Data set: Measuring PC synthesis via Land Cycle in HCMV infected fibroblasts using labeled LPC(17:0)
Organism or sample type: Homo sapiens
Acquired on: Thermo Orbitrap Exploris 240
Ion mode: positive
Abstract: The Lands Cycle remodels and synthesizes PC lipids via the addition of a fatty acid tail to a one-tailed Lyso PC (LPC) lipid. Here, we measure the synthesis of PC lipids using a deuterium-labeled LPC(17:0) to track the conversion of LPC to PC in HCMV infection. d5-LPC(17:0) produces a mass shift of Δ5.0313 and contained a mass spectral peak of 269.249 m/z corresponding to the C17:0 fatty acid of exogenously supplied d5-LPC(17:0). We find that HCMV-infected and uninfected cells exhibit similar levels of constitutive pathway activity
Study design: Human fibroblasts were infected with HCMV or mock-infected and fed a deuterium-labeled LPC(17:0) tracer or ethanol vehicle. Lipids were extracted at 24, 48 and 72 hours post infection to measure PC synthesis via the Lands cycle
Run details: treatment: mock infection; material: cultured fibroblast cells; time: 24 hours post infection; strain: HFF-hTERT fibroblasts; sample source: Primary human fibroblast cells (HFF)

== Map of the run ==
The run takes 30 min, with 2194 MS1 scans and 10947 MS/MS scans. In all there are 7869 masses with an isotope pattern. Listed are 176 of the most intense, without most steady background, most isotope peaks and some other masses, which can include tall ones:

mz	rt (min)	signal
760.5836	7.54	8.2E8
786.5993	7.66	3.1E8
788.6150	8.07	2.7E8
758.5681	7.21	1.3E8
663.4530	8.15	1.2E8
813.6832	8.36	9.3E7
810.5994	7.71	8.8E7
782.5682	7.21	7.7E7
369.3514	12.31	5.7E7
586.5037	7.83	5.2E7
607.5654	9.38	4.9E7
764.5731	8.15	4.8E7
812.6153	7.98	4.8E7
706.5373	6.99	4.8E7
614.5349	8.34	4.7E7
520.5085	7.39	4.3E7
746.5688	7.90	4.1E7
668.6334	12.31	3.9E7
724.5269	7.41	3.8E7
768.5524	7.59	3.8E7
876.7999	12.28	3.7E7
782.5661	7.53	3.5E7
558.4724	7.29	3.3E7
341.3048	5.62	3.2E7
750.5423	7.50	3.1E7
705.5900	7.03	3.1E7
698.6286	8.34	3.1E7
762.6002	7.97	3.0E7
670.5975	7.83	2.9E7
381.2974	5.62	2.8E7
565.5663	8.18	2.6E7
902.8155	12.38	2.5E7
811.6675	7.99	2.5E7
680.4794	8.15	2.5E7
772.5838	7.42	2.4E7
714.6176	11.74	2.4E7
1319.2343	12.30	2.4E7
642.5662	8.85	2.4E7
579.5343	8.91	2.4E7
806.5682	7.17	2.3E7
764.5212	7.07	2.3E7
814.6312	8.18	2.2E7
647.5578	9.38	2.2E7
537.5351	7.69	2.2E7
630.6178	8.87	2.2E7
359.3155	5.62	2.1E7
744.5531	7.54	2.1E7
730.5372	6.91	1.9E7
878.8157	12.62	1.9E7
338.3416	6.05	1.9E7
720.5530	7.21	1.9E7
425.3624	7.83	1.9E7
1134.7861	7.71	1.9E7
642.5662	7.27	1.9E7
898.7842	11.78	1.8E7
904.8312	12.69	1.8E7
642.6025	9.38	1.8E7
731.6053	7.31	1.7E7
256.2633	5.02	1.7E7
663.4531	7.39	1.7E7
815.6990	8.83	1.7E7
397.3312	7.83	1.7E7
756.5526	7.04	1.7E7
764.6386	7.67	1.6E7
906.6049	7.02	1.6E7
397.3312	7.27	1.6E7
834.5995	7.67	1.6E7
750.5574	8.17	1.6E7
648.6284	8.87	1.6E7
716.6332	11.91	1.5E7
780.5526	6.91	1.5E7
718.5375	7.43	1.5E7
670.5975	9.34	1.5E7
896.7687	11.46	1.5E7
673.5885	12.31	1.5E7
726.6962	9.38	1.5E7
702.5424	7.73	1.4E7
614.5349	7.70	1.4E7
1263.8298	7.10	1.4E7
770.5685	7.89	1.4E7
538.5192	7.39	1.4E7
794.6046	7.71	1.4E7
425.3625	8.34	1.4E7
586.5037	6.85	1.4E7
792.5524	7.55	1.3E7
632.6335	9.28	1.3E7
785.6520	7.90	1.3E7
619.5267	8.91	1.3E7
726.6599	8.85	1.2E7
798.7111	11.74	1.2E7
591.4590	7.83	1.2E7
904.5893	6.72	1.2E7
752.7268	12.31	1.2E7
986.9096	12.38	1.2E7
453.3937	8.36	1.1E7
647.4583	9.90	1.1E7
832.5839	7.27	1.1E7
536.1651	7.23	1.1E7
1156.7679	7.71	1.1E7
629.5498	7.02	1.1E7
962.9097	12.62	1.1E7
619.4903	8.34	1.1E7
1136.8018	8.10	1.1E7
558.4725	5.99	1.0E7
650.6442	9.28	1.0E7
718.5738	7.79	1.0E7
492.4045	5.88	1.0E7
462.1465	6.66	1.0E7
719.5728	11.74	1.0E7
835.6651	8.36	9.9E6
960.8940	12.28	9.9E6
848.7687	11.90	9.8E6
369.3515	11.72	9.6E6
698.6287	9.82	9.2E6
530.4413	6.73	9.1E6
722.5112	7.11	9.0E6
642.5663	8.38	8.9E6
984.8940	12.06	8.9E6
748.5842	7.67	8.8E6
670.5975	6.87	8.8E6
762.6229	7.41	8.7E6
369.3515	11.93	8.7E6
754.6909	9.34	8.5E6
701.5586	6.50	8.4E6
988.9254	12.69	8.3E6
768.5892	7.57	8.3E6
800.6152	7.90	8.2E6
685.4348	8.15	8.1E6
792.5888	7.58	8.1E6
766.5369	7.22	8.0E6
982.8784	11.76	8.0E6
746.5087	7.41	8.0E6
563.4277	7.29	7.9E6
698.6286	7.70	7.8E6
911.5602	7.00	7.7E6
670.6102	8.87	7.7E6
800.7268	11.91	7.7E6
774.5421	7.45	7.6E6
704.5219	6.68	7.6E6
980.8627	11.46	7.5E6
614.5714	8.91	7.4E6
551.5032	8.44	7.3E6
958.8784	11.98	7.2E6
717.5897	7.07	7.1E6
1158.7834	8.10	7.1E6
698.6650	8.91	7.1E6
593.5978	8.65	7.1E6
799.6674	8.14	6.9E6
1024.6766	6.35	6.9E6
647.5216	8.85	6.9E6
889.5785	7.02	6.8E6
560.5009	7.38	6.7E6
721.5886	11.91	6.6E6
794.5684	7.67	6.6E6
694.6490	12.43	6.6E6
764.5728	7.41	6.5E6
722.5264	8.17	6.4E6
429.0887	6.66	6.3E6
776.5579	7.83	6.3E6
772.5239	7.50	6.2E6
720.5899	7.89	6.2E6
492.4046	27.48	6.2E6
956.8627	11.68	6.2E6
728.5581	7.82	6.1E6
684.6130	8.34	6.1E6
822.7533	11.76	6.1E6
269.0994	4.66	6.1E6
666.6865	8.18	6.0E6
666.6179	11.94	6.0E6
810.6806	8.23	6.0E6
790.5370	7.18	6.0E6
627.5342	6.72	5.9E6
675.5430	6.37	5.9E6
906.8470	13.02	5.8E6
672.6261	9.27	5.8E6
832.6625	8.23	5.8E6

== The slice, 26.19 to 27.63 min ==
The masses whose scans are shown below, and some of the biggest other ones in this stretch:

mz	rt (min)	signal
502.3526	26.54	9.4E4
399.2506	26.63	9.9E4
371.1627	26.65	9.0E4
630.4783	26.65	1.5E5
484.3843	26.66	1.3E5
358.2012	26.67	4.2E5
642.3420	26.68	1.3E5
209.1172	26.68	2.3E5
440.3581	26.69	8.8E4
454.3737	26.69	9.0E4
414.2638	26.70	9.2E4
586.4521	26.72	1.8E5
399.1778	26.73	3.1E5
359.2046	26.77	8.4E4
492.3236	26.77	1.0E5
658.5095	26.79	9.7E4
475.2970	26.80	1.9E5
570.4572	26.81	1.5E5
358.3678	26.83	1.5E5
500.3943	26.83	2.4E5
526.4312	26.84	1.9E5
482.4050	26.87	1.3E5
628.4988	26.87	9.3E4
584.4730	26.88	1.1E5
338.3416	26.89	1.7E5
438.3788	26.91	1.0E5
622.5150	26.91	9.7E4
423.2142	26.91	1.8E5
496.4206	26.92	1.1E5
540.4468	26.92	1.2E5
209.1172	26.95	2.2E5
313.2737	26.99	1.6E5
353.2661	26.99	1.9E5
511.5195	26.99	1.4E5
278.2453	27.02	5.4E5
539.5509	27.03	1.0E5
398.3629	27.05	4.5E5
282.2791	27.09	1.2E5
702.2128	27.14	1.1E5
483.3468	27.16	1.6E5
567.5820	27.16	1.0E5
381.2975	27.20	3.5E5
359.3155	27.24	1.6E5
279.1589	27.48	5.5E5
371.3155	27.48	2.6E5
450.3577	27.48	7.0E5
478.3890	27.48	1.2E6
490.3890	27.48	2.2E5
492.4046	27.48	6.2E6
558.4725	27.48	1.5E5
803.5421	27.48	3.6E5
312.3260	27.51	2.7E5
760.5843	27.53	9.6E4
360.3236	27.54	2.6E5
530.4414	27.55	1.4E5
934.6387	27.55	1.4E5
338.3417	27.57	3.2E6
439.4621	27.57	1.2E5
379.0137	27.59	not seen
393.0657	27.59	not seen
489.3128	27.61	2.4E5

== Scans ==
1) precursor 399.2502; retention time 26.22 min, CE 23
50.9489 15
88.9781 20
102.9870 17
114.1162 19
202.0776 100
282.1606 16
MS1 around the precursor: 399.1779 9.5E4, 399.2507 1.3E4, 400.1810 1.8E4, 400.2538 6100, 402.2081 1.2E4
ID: No confident formula. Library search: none. The spectrum may be mixed.

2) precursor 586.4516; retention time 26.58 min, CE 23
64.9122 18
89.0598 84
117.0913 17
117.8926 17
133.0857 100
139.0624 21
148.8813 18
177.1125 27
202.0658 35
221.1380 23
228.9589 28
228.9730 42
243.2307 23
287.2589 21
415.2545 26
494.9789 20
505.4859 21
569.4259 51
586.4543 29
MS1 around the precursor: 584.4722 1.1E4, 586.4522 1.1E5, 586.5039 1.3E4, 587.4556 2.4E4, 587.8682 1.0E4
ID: Ion formula C29H64NO10+; adduct and structure open. Likely class: Organooxygen compounds.
Peaks:
89.0598 C4H9O2+
117.0913 C6H13O2+
133.0857 C6H13O3+
177.1125 C8H17O4+
221.1380 C10H21O5+
287.2589 C17H35O3+
415.2545 C18H39O10+
569.4259 C29H61O10+
586.4543 C29H64NO10+ (precursor)

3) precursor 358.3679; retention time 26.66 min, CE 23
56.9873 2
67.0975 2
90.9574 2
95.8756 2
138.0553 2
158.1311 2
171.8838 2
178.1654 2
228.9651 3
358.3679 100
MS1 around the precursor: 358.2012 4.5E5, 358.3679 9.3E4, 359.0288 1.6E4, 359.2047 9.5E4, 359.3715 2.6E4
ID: Ion formula probably C22H48NO2+. A better scan would help confirm this. The spectrum may be mixed.

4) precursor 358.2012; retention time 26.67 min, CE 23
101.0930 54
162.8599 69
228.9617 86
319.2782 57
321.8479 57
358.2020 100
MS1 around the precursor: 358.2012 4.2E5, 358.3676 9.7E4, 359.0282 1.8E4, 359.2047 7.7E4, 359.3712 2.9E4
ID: Ion formula probably C21H28NO4+.

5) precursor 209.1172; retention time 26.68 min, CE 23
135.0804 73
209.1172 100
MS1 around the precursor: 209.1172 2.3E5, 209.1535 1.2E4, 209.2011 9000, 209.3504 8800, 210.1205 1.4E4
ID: Ion formula probably C12H17O3+.
Peaks:
135.0804 C9H11O+
209.1172 C12H17O3+ (precursor)
Candidates for C12H16O3 [M+H]+, with the chance of each:
ethyl 2-(4-methoxyphenyl)propanoate, CCOC(=O)C(C)c1ccc(OC)cc1 0.12
something else 0.88

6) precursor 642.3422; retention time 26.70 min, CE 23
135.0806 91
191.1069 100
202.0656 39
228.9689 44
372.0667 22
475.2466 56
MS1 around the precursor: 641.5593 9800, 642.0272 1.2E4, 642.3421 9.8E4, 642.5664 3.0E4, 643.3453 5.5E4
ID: Ion formula C39H48NO7+; adduct and structure open.
Peaks:
135.0806 C9H11O+
191.1069 C12H15O2+
202.0656 C15H8N+
475.2466 C30H35O5+

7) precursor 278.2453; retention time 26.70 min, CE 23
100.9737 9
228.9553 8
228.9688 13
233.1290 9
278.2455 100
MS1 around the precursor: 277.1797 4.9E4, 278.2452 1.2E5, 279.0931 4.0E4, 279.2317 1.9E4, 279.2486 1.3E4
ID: Ion formula probably C16H33NNaO+. Another ion of the same compound would help confirm this.

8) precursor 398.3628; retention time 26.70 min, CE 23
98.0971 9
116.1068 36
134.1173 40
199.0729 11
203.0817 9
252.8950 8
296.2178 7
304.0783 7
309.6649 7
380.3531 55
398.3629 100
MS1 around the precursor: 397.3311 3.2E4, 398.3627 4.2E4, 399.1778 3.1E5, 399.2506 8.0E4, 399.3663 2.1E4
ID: A weak lead: FA 18:1 amide of diisopropanolamine, C24H47NO3, [M+H]+.
Peaks:
98.0971 C6H12N+
116.1068 C6H14NO+
134.1173 C6H16NO2+
380.3531 C24H46NO2+
398.3629 C24H48NO3+ (precursor)

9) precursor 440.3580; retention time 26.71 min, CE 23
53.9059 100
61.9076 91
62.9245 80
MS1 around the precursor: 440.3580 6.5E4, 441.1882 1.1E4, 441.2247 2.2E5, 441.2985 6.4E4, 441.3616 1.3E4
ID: Ion formula C22H50NO7+; adduct and structure open. A better scan would help confirm this.

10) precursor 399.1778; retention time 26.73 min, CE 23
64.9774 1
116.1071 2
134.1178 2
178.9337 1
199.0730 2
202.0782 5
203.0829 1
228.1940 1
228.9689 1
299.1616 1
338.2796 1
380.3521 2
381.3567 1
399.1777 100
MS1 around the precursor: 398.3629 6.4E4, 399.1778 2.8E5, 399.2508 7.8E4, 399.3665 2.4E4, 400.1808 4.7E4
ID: No confident formula. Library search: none.

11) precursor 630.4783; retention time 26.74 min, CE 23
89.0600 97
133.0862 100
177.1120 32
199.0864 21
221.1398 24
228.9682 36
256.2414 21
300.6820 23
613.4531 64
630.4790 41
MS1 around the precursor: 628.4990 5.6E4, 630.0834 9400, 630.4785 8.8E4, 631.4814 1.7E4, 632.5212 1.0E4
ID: Tentatively CCCCCCCCCCCOCCOCCOCCOCCOCCOCCOCCOCCOCCOCCO or a related isomer (C31H64O11, [M+NH4]+).
Peaks:
89.0600 C4H9O2+
133.0862 C6H13O3+
177.1120 C8H17O4+
613.4531 C31H65O11+
630.4790 C31H68NO11+ (precursor)

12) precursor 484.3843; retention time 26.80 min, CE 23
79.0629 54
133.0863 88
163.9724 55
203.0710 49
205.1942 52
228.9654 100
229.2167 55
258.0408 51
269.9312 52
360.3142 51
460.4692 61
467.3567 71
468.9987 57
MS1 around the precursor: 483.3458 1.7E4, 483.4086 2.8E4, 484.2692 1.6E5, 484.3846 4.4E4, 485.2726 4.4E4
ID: Ion formula probably C24H54NO8+. A better scan would help confirm this. The spectrum may be mixed.

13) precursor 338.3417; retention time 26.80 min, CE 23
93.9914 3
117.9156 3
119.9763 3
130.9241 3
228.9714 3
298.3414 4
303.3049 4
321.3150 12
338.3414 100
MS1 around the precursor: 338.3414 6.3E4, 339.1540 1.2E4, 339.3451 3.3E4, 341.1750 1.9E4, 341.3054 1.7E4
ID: Ion formula C22H44NO+; adduct and structure open.

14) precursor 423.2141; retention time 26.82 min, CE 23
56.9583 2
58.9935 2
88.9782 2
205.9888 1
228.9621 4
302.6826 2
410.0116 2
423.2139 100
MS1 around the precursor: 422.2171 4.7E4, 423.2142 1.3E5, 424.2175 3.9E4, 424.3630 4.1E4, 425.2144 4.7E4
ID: Ion formula probably C24H32NaO5+. Another ion of the same compound would help confirm this.

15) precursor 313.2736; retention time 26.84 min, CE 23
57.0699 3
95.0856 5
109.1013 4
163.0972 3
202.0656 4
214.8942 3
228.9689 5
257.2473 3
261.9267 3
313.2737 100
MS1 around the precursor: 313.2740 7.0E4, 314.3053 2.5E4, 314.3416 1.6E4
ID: Ion formula probably C19H37O3+.

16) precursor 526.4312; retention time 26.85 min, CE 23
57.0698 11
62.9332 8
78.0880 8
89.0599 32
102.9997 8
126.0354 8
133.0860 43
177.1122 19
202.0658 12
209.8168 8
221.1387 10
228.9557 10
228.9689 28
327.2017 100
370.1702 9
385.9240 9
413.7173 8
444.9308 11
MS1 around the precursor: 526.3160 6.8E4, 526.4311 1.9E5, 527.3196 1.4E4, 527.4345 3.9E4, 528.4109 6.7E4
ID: Ion C27H60NO8+, likely [M+NH4]+ of C27H56O8; structure open.
Peaks:
57.0698 C4H9+
327.2017 C14H31O8+
Candidates for C27H56O8 [M+NH4]+, with the chance of each:
CCCCCCCCCCCC(C)OCCOCCOCCOCCOCCOCCOCCO (in silico) 0.07
CCCCCCCCCCCCCOCCOCCOCCOCCOCCOCCOCCO 0.07
something else 0.86

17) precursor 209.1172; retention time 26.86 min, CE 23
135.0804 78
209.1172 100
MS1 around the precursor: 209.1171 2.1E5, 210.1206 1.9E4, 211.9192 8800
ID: Ion C12H17O3+, likely [M+H]+ of C12H16O3; structure open.
Peaks:
135.0804 C9H11O+
209.1172 C12H17O3+ (precursor)

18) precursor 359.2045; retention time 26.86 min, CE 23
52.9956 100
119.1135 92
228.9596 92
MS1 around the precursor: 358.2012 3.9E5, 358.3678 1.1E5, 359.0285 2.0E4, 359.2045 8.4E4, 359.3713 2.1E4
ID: Ion formula probably C21H28NO4+. The selected precursor is its M+1 isotope peak.

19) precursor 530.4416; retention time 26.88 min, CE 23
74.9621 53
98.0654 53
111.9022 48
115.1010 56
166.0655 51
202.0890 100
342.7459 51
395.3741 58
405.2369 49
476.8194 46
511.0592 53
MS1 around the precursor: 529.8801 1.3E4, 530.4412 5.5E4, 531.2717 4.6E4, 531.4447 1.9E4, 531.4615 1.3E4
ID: Ion formula probably C30H60NO6+. A better scan would help confirm this. Some main peaks are unassigned, so the spectrum may be mixed.

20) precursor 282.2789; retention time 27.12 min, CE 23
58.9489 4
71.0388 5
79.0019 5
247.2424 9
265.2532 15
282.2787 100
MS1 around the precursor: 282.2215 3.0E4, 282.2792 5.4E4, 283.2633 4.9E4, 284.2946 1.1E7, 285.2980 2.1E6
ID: Ion formula C18H36NO+; adduct and structure open. May be an in-source fragment.
Peaks:
247.2424 C18H31+
265.2532 C18H33O+
282.2787 C18H36NO+ (precursor)

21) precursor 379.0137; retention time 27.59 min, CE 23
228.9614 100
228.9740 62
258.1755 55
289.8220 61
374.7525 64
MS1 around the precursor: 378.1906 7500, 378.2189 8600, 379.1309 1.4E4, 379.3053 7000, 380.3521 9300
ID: Likely inorganic or metal-containing ion.

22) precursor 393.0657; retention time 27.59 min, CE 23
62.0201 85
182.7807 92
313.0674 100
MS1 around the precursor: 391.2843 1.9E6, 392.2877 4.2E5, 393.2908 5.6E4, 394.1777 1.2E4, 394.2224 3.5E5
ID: Ion formula probably C14H18N4NaO4S2+.

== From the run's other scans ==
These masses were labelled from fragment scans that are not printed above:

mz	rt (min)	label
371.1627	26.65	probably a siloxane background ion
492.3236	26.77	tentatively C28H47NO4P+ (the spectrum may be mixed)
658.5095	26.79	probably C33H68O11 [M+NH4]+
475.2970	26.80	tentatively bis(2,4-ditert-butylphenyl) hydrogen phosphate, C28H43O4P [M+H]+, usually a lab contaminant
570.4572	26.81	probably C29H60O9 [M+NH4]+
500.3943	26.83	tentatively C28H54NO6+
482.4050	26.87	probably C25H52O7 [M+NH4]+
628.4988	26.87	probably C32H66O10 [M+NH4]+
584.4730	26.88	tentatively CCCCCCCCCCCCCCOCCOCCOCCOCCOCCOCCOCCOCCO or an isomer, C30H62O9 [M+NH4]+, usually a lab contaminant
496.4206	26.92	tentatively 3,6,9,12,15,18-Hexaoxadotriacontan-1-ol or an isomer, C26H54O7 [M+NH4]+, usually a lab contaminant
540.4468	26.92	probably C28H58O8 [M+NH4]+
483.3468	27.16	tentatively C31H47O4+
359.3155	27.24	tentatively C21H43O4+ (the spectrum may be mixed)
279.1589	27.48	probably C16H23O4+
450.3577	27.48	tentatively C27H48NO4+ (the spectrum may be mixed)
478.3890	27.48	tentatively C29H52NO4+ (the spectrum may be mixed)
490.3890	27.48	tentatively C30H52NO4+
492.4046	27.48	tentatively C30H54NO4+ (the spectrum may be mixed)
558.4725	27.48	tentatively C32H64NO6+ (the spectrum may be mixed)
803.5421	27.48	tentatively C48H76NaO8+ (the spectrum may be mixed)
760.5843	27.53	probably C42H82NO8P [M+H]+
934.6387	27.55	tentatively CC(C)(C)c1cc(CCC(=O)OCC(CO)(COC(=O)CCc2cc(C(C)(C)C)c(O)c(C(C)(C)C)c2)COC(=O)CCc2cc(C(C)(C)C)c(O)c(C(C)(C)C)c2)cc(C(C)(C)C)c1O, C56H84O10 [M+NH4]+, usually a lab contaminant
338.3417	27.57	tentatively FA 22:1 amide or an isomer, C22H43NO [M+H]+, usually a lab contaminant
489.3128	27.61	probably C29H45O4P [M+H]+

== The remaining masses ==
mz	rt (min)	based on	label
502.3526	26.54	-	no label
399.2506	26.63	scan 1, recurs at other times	no label (perhaps background, or a peak's tail)
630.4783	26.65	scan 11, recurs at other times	tentatively CCCCCCCCCCCOCCOCCOCCOCCOCCOCCOCCOCCOCCOCCO or an isomer, C31H64O11 [M+NH4]+, usually a lab contaminant (perhaps background, or a peak's tail)
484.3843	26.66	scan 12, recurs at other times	tentatively C24H54NO8+ (the spectrum may be mixed) (perhaps background, or a peak's tail)
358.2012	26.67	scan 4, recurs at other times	tentatively C21H28NO4+ (perhaps background, or a peak's tail)
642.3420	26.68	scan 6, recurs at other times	C39H48NO7+ (perhaps background, or a peak's tail)
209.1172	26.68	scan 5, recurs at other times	tentatively C12H17O3+ (perhaps background, or a peak's tail)
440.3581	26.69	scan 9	probably C22H50NO7+
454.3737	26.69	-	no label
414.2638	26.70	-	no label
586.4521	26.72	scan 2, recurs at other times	C29H64NO10+ (perhaps background, or a peak's tail)
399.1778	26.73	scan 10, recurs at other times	no label (perhaps background, or a peak's tail)
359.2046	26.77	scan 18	perhaps an isotope peak of C21H28NO4+
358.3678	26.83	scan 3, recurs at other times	tentatively C22H48NO2+ (the spectrum may be mixed) (perhaps background, or a peak's tail)
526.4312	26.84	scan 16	probably C27H56O8 [M+NH4]+
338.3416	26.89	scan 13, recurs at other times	probably C22H44NO+ (perhaps background, or a peak's tail)
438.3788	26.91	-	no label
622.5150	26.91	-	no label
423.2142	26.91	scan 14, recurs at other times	tentatively C24H32NaO5+ (perhaps background, or a peak's tail)
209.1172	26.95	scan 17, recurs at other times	probably C12H16O3 [M+H]+ (perhaps background, or a peak's tail)
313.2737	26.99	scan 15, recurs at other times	tentatively C19H37O3+ (perhaps background, or a peak's tail)
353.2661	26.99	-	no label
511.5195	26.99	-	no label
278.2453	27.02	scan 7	tentatively C16H33NNaO+
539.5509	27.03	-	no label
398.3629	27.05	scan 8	tentatively FA 18:1 amide of diisopropanolamine, C24H47NO3 [M+H]+, usually a lab contaminant
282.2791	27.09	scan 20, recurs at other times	C18H36NO+ (perhaps background, or a peak's tail)
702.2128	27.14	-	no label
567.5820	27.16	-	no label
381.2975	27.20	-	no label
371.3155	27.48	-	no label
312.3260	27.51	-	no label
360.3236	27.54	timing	probably [M+Na]+ of the molecule that gives 338.3417 (tentatively FA 22:1 amide or an isomer), usually a lab contaminant
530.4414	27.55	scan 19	tentatively C30H60NO6+ (the spectrum may be mixed)
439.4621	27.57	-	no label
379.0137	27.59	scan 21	probably an inorganic or metal-containing ion (not in the survey scan, so doubtful)
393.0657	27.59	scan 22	tentatively C14H18N4NaO4S2+ (not in the survey scan, so doubtful)

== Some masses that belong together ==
- At 27.57 min, 2 masses probably come from one molecule, tentatively FA 22:1 amide or an isomer (C22H43NO), usually a lab contaminant: 338.3417 [M+H]+ and 360.3236 [M+Na]+.